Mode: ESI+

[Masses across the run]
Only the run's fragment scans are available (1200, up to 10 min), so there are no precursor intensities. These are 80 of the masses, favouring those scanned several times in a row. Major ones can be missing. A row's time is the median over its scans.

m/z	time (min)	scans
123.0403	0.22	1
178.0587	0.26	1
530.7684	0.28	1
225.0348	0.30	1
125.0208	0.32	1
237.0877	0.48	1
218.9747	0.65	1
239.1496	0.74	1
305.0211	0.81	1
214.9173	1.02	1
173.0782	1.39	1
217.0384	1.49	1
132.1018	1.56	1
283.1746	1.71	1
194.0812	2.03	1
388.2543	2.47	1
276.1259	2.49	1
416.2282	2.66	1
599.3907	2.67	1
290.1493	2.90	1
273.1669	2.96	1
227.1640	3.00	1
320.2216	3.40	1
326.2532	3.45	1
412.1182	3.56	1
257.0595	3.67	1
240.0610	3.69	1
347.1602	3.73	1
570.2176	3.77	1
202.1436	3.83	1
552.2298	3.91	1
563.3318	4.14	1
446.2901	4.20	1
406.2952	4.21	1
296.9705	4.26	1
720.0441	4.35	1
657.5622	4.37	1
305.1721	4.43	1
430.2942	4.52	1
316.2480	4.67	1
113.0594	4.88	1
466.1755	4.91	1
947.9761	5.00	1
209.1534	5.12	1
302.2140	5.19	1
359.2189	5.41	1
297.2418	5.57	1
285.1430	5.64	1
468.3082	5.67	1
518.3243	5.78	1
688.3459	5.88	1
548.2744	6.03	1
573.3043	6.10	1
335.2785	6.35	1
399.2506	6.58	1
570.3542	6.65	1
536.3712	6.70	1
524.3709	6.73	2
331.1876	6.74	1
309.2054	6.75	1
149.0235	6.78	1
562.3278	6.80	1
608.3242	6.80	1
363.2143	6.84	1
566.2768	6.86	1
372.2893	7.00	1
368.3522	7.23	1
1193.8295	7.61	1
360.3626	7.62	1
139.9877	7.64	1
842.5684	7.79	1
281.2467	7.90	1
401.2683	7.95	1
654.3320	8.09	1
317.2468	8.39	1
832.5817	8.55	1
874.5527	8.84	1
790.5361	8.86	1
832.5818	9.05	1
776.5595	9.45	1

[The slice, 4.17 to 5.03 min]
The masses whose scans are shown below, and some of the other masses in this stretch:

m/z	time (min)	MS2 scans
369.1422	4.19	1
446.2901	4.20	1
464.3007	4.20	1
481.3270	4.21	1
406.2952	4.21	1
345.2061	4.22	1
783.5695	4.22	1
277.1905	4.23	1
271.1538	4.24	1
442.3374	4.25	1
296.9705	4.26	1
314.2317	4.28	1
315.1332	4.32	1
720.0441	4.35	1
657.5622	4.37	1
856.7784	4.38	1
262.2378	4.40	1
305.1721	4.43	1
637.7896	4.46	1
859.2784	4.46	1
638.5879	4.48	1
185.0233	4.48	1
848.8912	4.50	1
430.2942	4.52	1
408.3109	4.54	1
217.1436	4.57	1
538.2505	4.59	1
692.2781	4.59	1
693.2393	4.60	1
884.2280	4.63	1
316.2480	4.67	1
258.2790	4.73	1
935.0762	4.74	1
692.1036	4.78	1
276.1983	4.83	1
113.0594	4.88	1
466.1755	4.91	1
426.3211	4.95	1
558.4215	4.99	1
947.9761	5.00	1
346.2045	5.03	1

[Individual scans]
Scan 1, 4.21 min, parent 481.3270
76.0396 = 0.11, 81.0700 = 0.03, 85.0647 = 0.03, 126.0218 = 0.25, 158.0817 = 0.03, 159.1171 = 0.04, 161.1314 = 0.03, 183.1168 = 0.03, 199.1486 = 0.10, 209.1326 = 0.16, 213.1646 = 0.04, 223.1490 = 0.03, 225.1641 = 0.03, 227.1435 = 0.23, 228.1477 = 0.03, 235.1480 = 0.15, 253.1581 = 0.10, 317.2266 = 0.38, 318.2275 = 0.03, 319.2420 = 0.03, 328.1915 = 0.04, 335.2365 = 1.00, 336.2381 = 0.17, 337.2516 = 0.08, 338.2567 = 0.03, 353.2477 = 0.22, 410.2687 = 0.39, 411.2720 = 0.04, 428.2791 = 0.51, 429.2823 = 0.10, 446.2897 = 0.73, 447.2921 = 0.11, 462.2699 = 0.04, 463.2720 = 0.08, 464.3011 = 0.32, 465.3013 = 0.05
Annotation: [M+NH4]+ of C26H41NO6; best candidate, uncertain: 7-oxo-glycodeoxycholate, CC(CCC(=O)NCC(=O)O)C1CCC2C3C(=O)CC4CC(O)CCC4(C)C3CC(O)C12C. Class: Steroids and steroid derivatives.
Structure candidates for C26H41NO6 [M+NH4]+, most likely first: 7-oxo-glycodeoxycholate, CC(CCC(=O)NCC(=O)O)C1CCC2C3C(=O)CC4CC(O)CCC4(C)C3CC(O)C12C: 60%; other: 40%
Peak formulas, by exact mass: 76.0396 = C2H6NO2+; 159.1171 = C12H15+; 199.1486 = C15H19+; 209.1326 = C16H17+; 227.1435 = C16H19O+; 235.1480 = C18H19+; 253.1581 = C18H21O+; 317.2266 = C24H29+; 335.2365 = C24H31O+; 337.2516 = C24H33O+; 353.2477 = C24H33O2+; 410.2687 = C26H36NO3+; 428.2791 = C26H38NO4+; 446.2897 = C26H40NO5+; 464.3011 = C26H42NO6+

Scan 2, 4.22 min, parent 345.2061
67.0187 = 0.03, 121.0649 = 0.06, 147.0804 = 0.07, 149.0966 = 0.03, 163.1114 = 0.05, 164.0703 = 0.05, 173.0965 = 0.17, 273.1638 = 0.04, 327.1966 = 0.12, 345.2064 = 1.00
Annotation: [M+H]+ of C21H28O4; best candidate, uncertain: 21-hydroxypregn-4-ene-3,11,20-trione, CC12CCC(=O)C=C1CCC1C2C(=O)CC2(C)C(C(=O)CO)CCC12. Class: Steroids and steroid derivatives.
Structure candidates for C21H28O4 [M+H]+, most likely first: 21-hydroxypregn-4-ene-3,11,20-trione, CC12CCC(=O)C=C1CCC1C2C(=O)CC2(C)C(C(=O)CO)CCC12: 50%; Anecortave, CC12CCC(=O)C=C1CCC1C2=CCC2(C)C1CCC2(O)C(=O)CO: 14%; Deprodone, CC(=O)C1(O)CCC2C3CCC4=CC(=O)C=CC4(C)C3C(O)CC21C: 7%; other: 29%
Peak formulas, by exact mass: 67.0187 = C4H3O+; 121.0649 = C8H9O+; 147.0804 = C10H11O+; 149.0966 = C10H13O+; 163.1114 = C11H15O+; 173.0965 = C12H13O+; 273.1638 = C21H21+; 327.1966 = C21H27O3+; 345.2064 = C21H29O4+ precursor

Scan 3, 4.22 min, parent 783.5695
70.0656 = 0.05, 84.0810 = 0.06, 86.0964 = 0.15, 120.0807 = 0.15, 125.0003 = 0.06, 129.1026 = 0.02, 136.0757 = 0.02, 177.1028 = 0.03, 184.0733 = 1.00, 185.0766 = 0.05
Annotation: Best ion formula, uncertain: C42H82NNaO8P+. What was isolated is the M+1 isotope of that ion.

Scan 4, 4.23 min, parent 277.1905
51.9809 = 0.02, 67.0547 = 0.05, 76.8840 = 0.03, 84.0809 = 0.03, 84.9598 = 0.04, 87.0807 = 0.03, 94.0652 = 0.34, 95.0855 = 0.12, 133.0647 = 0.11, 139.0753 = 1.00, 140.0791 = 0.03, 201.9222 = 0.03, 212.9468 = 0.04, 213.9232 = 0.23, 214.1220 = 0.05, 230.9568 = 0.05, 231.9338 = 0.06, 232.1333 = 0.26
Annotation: Ranked ion formulas (unconfirmed): C16H25N2O2+, score 0.69. The first would be C16H24N2O2 as [M+H]+. Under C16H25N2O2+: assigned product ions: 232.1333 C14H18NO2+, 214.1220 C14H16NO+, 139.0753 C8H11O2+, 133.0647 C9H9O+, 95.0855 C7H11+, 94.0652 C6H8N+, 67.0547 C5H7+. Neutral losses: C2H7N to 232.1333.

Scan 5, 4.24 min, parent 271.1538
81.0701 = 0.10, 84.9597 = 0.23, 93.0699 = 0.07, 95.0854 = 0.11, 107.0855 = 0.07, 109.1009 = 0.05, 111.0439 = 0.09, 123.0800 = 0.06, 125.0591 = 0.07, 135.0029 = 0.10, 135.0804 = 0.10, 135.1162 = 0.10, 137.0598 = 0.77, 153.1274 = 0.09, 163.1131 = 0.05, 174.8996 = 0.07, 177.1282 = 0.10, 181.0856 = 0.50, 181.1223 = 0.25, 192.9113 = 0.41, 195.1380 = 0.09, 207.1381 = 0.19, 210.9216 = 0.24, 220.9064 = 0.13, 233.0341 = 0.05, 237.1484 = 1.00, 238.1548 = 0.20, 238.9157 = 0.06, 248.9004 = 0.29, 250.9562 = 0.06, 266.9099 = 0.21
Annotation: Best ion formula, uncertain: C14H23O5+. Another ion of the same compound would help confirm this.

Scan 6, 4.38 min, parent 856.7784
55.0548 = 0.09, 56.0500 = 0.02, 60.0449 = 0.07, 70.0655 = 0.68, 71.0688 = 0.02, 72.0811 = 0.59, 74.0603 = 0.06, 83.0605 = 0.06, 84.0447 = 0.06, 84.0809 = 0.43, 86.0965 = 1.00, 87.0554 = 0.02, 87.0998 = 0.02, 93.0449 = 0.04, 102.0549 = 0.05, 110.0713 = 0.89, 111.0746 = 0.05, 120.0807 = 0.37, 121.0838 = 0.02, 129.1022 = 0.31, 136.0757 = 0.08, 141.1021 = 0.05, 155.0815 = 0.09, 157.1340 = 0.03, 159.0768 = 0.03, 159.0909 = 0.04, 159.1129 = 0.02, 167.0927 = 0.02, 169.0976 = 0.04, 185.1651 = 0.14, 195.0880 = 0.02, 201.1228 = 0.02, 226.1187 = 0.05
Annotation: Low-mass fragments fit 155.0815 C7H11N2O2+, 136.0757 C8H10NO+, 129.1022 C6H13N2O+, 120.0807 C8H10N+, 110.0713 C5H8N3+, 102.0549 C4H8NO2+, 86.0965 C5H12N+, 84.0809 C5H10N+, 84.0447 C4H6NO+, 83.0605 C4H7N2+, 74.0603 C3H8NO+, 72.0811 C4H10N+, 70.0655 C4H8N+, 60.0449 C2H6NO+, 55.0548 C4H7+. Commonly read as 120.0807 (phenylalanine immonium), 110.0713 (histidine immonium), 86.0965 (leucine or isoleucine immonium), though other structures fit.

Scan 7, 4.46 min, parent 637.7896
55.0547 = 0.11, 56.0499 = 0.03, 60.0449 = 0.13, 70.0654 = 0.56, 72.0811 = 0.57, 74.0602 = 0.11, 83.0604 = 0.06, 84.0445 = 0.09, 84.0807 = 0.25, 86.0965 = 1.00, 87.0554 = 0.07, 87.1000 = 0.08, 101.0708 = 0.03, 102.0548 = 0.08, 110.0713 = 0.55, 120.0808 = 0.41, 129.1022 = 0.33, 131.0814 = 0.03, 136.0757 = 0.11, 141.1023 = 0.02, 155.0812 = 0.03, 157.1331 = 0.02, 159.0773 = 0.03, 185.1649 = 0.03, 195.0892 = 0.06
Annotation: Low-mass fragments fit 136.0757 C8H10NO+, 129.1022 C6H13N2O+, 120.0808 C8H10N+, 110.0713 C5H8N3+, 102.0548 C4H8NO2+, 87.0554 C3H7N2O+, 86.0965 C5H12N+, 84.0807 C5H10N+, 84.0445 C4H6NO+, 83.0604 C4H7N2+, 74.0602 C3H8NO+, 72.0811 C4H10N+, 70.0654 C4H8N+, 60.0449 C2H6NO+, 55.0547 C4H7+. Commonly read as 120.0808 (phenylalanine immonium), 110.0713 (histidine immonium), 86.0965 (leucine or isoleucine immonium), though other structures fit.

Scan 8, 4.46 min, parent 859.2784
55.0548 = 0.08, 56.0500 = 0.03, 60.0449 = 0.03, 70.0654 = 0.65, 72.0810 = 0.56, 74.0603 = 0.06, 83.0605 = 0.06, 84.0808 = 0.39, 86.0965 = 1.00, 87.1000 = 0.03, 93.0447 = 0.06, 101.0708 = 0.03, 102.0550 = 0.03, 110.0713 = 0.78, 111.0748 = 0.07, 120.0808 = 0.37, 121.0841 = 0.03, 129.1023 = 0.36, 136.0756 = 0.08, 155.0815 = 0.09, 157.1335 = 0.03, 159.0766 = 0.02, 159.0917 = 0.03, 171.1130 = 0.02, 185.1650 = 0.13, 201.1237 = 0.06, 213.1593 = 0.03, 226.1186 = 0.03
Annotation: Low-mass fragments fit 155.0815 C7H11N2O2+, 136.0756 C8H10NO+, 129.1023 C6H13N2O+, 120.0808 C8H10N+, 110.0713 C5H8N3+, 93.0447 C5H5N2+, 86.0965 C5H12N+, 84.0808 C5H10N+, 83.0605 C4H7N2+, 74.0603 C3H8NO+, 72.0810 C4H10N+, 70.0654 C4H8N+, 55.0548 C4H7+. Commonly read as 120.0808 (phenylalanine immonium), 110.0713 (histidine immonium), 86.0965 (leucine or isoleucine immonium), though other structures fit.

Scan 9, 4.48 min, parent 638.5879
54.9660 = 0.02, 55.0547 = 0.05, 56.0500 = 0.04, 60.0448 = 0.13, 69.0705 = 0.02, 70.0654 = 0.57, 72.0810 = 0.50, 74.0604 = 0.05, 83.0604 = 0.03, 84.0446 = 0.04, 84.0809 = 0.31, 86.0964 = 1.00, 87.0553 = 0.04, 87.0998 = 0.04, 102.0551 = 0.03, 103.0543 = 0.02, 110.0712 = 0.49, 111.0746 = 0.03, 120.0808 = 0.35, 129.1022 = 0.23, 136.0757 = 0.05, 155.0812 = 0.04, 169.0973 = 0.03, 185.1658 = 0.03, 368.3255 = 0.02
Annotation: Ranked ion formulas (unconfirmed): C43H76NO2+, score 0.67. Low-mass fragments fit 136.0757 C8H10NO+, 120.0808 C8H10N+, 86.0964 C5H12N+, 84.0809 C5H10N+, 74.0604 C3H8NO+, 72.0810 C4H10N+, 70.0654 C4H8N+, 60.0448 C2H6NO+, 55.0547 C4H7+. Commonly read as 120.0808 (phenylalanine immonium), 86.0964 (leucine or isoleucine immonium), 84.0809 (lysine or pipecolate immonium), though other structures fit.

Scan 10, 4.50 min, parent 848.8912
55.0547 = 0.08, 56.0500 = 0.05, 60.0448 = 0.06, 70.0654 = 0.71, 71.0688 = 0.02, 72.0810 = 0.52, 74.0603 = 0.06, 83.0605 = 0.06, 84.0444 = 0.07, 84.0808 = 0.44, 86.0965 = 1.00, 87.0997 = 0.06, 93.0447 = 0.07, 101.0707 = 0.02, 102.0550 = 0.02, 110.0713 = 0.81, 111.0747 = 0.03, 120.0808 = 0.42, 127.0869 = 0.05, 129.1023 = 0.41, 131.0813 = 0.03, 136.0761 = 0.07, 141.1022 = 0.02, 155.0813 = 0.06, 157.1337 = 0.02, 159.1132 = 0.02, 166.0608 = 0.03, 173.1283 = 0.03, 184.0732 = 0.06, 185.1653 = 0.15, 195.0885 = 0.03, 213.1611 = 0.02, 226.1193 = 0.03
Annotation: Low-mass fragments fit 136.0761 C8H10NO+, 129.1023 C6H13N2O+, 120.0808 C8H10N+, 110.0713 C5H8N3+, 93.0447 C5H5N2+, 86.0965 C5H12N+, 84.0808 C5H10N+, 84.0444 C4H6NO+, 83.0605 C4H7N2+, 74.0603 C3H8NO+, 72.0810 C4H10N+, 70.0654 C4H8N+, 60.0448 C2H6NO+, 56.0500 C3H6N+, 55.0547 C4H7+. Commonly read as 120.0808 (phenylalanine immonium), 110.0713 (histidine immonium), 84.0808 (lysine or pipecolate immonium), though other structures fit.

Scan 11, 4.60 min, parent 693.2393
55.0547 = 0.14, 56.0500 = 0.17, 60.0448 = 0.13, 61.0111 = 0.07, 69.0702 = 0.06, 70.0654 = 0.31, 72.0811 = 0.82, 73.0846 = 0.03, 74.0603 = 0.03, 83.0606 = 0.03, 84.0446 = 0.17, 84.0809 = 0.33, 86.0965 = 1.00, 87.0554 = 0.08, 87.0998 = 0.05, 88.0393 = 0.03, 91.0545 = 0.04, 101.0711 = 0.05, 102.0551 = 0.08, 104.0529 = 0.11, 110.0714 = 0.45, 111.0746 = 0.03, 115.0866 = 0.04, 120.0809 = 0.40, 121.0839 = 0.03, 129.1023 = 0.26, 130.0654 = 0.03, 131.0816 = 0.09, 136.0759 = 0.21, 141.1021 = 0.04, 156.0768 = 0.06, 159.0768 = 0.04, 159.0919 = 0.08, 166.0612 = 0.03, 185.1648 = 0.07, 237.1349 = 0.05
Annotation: Ranked ion formulas (unconfirmed): C34H37N4O12+, score 0.09. Low-mass fragments fit 159.0919 C10H11N2+, 156.0768 C6H10N3O2+, 136.0759 C8H10NO+, 131.0816 C5H11N2O2+, 129.1023 C6H13N2O+, 120.0809 C8H10N+, 110.0714 C5H8N3+, 102.0551 C4H8NO2+, 101.0711 C4H9N2O+, 87.0554 C3H7N2O+, 86.0965 C5H12N+, 84.0809 C5H10N+, 84.0446 C4H6NO+, 72.0811 C4H10N+, 70.0654 C4H8N+, 69.0702 C5H9+, 60.0448 C2H6NO+, 56.0500 C3H6N+, 55.0547 C4H7+. Commonly read as 136.0759 (tyrosine immonium), 120.0809 (phenylalanine immonium), 110.0714 (histidine immonium), though other structures fit.

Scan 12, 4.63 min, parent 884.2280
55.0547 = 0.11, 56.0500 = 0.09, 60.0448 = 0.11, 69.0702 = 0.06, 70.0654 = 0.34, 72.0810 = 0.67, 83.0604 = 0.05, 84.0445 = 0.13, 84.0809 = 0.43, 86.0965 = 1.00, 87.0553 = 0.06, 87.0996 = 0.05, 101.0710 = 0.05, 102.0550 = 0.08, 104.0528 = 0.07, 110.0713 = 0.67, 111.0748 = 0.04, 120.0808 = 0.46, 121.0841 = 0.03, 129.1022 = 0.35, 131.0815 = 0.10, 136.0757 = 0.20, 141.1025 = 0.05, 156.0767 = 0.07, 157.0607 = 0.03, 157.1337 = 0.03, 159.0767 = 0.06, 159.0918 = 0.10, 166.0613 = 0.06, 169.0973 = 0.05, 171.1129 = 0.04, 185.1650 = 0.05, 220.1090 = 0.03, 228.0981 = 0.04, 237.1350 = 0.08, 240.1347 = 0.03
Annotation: Low-mass fragments fit 159.0918 C10H11N2+, 159.0767 C6H11N2O3+, 156.0767 C6H10N3O2+, 136.0757 C8H10NO+, 131.0815 C5H11N2O2+, 129.1022 C6H13N2O+, 120.0808 C8H10N+, 110.0713 C5H8N3+, 102.0550 C4H8NO2+, 101.0710 C4H9N2O+, 87.0553 C3H7N2O+, 86.0965 C5H12N+, 84.0809 C5H10N+, 84.0445 C4H6NO+, 83.0604 C4H7N2+, 72.0810 C4H10N+, 70.0654 C4H8N+, 69.0702 C5H9+, 60.0448 C2H6NO+, 56.0500 C3H6N+, 55.0547 C4H7+. Commonly read as 136.0757 (tyrosine immonium), 120.0808 (phenylalanine immonium), 110.0713 (histidine immonium), though other structures fit.

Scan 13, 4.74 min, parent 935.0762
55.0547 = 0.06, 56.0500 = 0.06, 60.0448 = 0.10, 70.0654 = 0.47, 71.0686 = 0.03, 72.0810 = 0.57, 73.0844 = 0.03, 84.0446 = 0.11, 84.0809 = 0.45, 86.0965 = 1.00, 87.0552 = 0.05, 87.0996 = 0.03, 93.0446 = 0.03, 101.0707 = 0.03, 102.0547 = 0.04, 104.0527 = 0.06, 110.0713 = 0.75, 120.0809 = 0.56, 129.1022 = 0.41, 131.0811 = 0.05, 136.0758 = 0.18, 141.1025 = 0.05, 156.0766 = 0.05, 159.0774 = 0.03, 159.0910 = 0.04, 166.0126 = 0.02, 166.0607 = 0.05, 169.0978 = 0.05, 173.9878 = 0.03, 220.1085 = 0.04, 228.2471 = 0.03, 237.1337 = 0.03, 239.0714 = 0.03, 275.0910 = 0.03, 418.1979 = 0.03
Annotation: Low-mass fragments fit 141.1025 C7H13N2O+, 136.0758 C8H10NO+, 129.1022 C6H13N2O+, 120.0809 C8H10N+, 110.0713 C5H8N3+, 86.0965 C5H12N+, 84.0809 C5H10N+, 84.0446 C4H6NO+, 72.0810 C4H10N+, 70.0654 C4H8N+, 60.0448 C2H6NO+, 56.0500 C3H6N+, 55.0547 C4H7+. Commonly read as 136.0758 (tyrosine immonium), 120.0809 (phenylalanine immonium), 110.0713 (histidine immonium), though other structures fit.

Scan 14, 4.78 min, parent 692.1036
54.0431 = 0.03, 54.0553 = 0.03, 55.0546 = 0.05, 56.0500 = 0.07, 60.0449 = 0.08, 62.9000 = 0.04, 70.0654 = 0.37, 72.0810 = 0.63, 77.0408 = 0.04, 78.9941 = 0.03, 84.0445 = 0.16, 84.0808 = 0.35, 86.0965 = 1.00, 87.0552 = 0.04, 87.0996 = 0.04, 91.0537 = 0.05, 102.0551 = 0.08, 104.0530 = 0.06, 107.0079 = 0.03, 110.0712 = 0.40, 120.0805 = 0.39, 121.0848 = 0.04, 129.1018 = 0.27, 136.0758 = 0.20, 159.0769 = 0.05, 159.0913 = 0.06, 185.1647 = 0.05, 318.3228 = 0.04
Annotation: Low-mass fragments fit 159.0913 C10H11N2+, 136.0758 C8H10NO+, 120.0805 C8H10N+, 110.0712 C5H8N3+, 102.0551 C4H8NO2+, 86.0965 C5H12N+, 84.0808 C5H10N+, 84.0445 C4H6NO+, 72.0810 C4H10N+, 70.0654 C4H8N+, 60.0449 C2H6NO+, 56.0500 C3H6N+, 55.0546 C4H7+. Commonly read as 136.0758 (tyrosine immonium), 120.0805 (phenylalanine immonium), 110.0712 (histidine immonium), though other structures fit.

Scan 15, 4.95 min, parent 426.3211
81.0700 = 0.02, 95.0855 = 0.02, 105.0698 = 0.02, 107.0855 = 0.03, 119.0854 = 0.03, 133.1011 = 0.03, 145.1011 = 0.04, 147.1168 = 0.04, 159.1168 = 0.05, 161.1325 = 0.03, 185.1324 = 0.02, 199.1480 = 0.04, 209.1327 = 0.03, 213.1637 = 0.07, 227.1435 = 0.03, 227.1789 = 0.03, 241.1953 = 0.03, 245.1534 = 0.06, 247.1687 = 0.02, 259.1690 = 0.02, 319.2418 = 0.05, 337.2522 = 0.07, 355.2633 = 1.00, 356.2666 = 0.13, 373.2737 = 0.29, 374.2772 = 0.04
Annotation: C24H40O5, seen as [M+NH4]+. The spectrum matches cholic acid, CC(CCC(=O)O)C1CCC2C3C(O)CC4CC(O)CCC4(C)C3CC(O)C12C (MSI level 2). Regioisomers cannot be ruled out by MS2. Belongs to Steroids and steroid derivatives.
Peak formulas, by exact mass: 81.0700 = C6H9+; 95.0855 = C7H11+; 105.0698 = C8H9+; 107.0855 = C8H11+; 119.0854 = C9H11+; 133.1011 = C10H13+; 145.1011 = C11H13+; 147.1168 = C11H15+; 159.1168 = C12H15+; 161.1325 = C12H17+; 185.1324 = C14H17+; 199.1480 = C15H19+; 209.1327 = C16H17+; 213.1637 = C16H21+; 227.1435 = C16H19O+; 227.1789 = C17H23+; 337.2522 = C24H33O+; 355.2633 = C24H35O2+; 373.2737 = C24H37O3+

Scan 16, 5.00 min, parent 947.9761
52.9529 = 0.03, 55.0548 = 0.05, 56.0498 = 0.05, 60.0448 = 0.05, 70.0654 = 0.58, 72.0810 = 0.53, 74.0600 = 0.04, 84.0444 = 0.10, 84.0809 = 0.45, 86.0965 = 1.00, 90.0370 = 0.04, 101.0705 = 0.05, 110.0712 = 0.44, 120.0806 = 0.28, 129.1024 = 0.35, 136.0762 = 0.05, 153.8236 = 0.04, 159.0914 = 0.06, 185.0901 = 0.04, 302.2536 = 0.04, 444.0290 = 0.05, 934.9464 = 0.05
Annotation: Low-mass fragments fit 159.0914 C10H11N2+, 129.1024 C6H13N2O+, 120.0806 C8H10N+, 110.0712 C5H8N3+, 101.0705 C4H9N2O+, 86.0965 C5H12N+, 84.0809 C5H10N+, 84.0444 C4H6NO+, 72.0810 C4H10N+, 70.0654 C4H8N+, 55.0548 C4H7+. Commonly read as 120.0806 (phenylalanine immonium), 110.0712 (histidine immonium), 86.0965 (leucine or isoleucine immonium), though other structures fit.

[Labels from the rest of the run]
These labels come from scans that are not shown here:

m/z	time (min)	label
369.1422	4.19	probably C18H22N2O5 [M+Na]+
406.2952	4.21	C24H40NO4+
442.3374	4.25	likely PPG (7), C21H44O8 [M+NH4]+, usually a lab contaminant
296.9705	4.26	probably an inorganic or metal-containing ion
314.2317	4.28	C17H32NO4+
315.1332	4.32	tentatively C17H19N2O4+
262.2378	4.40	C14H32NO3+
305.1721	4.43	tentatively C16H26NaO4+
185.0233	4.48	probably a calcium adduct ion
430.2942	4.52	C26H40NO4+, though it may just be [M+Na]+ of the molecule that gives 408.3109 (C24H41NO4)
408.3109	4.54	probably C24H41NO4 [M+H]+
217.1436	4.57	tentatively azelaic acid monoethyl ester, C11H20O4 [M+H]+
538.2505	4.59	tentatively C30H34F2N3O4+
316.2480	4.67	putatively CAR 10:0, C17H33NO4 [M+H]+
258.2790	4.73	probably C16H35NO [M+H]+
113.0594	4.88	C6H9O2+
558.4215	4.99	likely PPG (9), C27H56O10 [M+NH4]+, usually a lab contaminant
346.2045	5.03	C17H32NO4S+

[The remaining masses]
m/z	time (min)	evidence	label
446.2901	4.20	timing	probably [M+H-H2O]+ of the molecule that gives 481.3270 (tentatively 7-oxo-glycodeoxycholate)
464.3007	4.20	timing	probably [M+H]+ of the molecule that gives 481.3270 (tentatively 7-oxo-glycodeoxycholate)
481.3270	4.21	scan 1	tentatively 7-oxo-glycodeoxycholate, C26H41NO6 [M+NH4]+
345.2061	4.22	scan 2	tentatively 21-hydroxypregn-4-ene-3,11,20-trione, C21H28O4 [M+H]+
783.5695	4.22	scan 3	perhaps an isotope peak of C42H82NNaO8P+
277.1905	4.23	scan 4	unknown
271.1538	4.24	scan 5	tentatively C14H23O5+
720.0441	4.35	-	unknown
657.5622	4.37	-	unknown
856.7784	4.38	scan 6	unknown
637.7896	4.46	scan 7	unknown
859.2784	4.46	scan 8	unknown
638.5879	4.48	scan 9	unknown
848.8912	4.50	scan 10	unknown
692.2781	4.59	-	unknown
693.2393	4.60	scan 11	unknown
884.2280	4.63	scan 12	unknown
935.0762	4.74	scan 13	unknown
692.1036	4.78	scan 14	unknown
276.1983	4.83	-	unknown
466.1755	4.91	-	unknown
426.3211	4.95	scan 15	putatively cholic acid, C24H40O5 [M+NH4]+
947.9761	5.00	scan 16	unknown

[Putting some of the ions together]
- At 4.21 min, 3 masses probably come from one molecule, tentatively 7-oxo-glycodeoxycholate (C26H41NO6): 481.3270 [M+NH4]+, 464.3007 [M+H]+ and 446.2901 [M+H-H2O]+.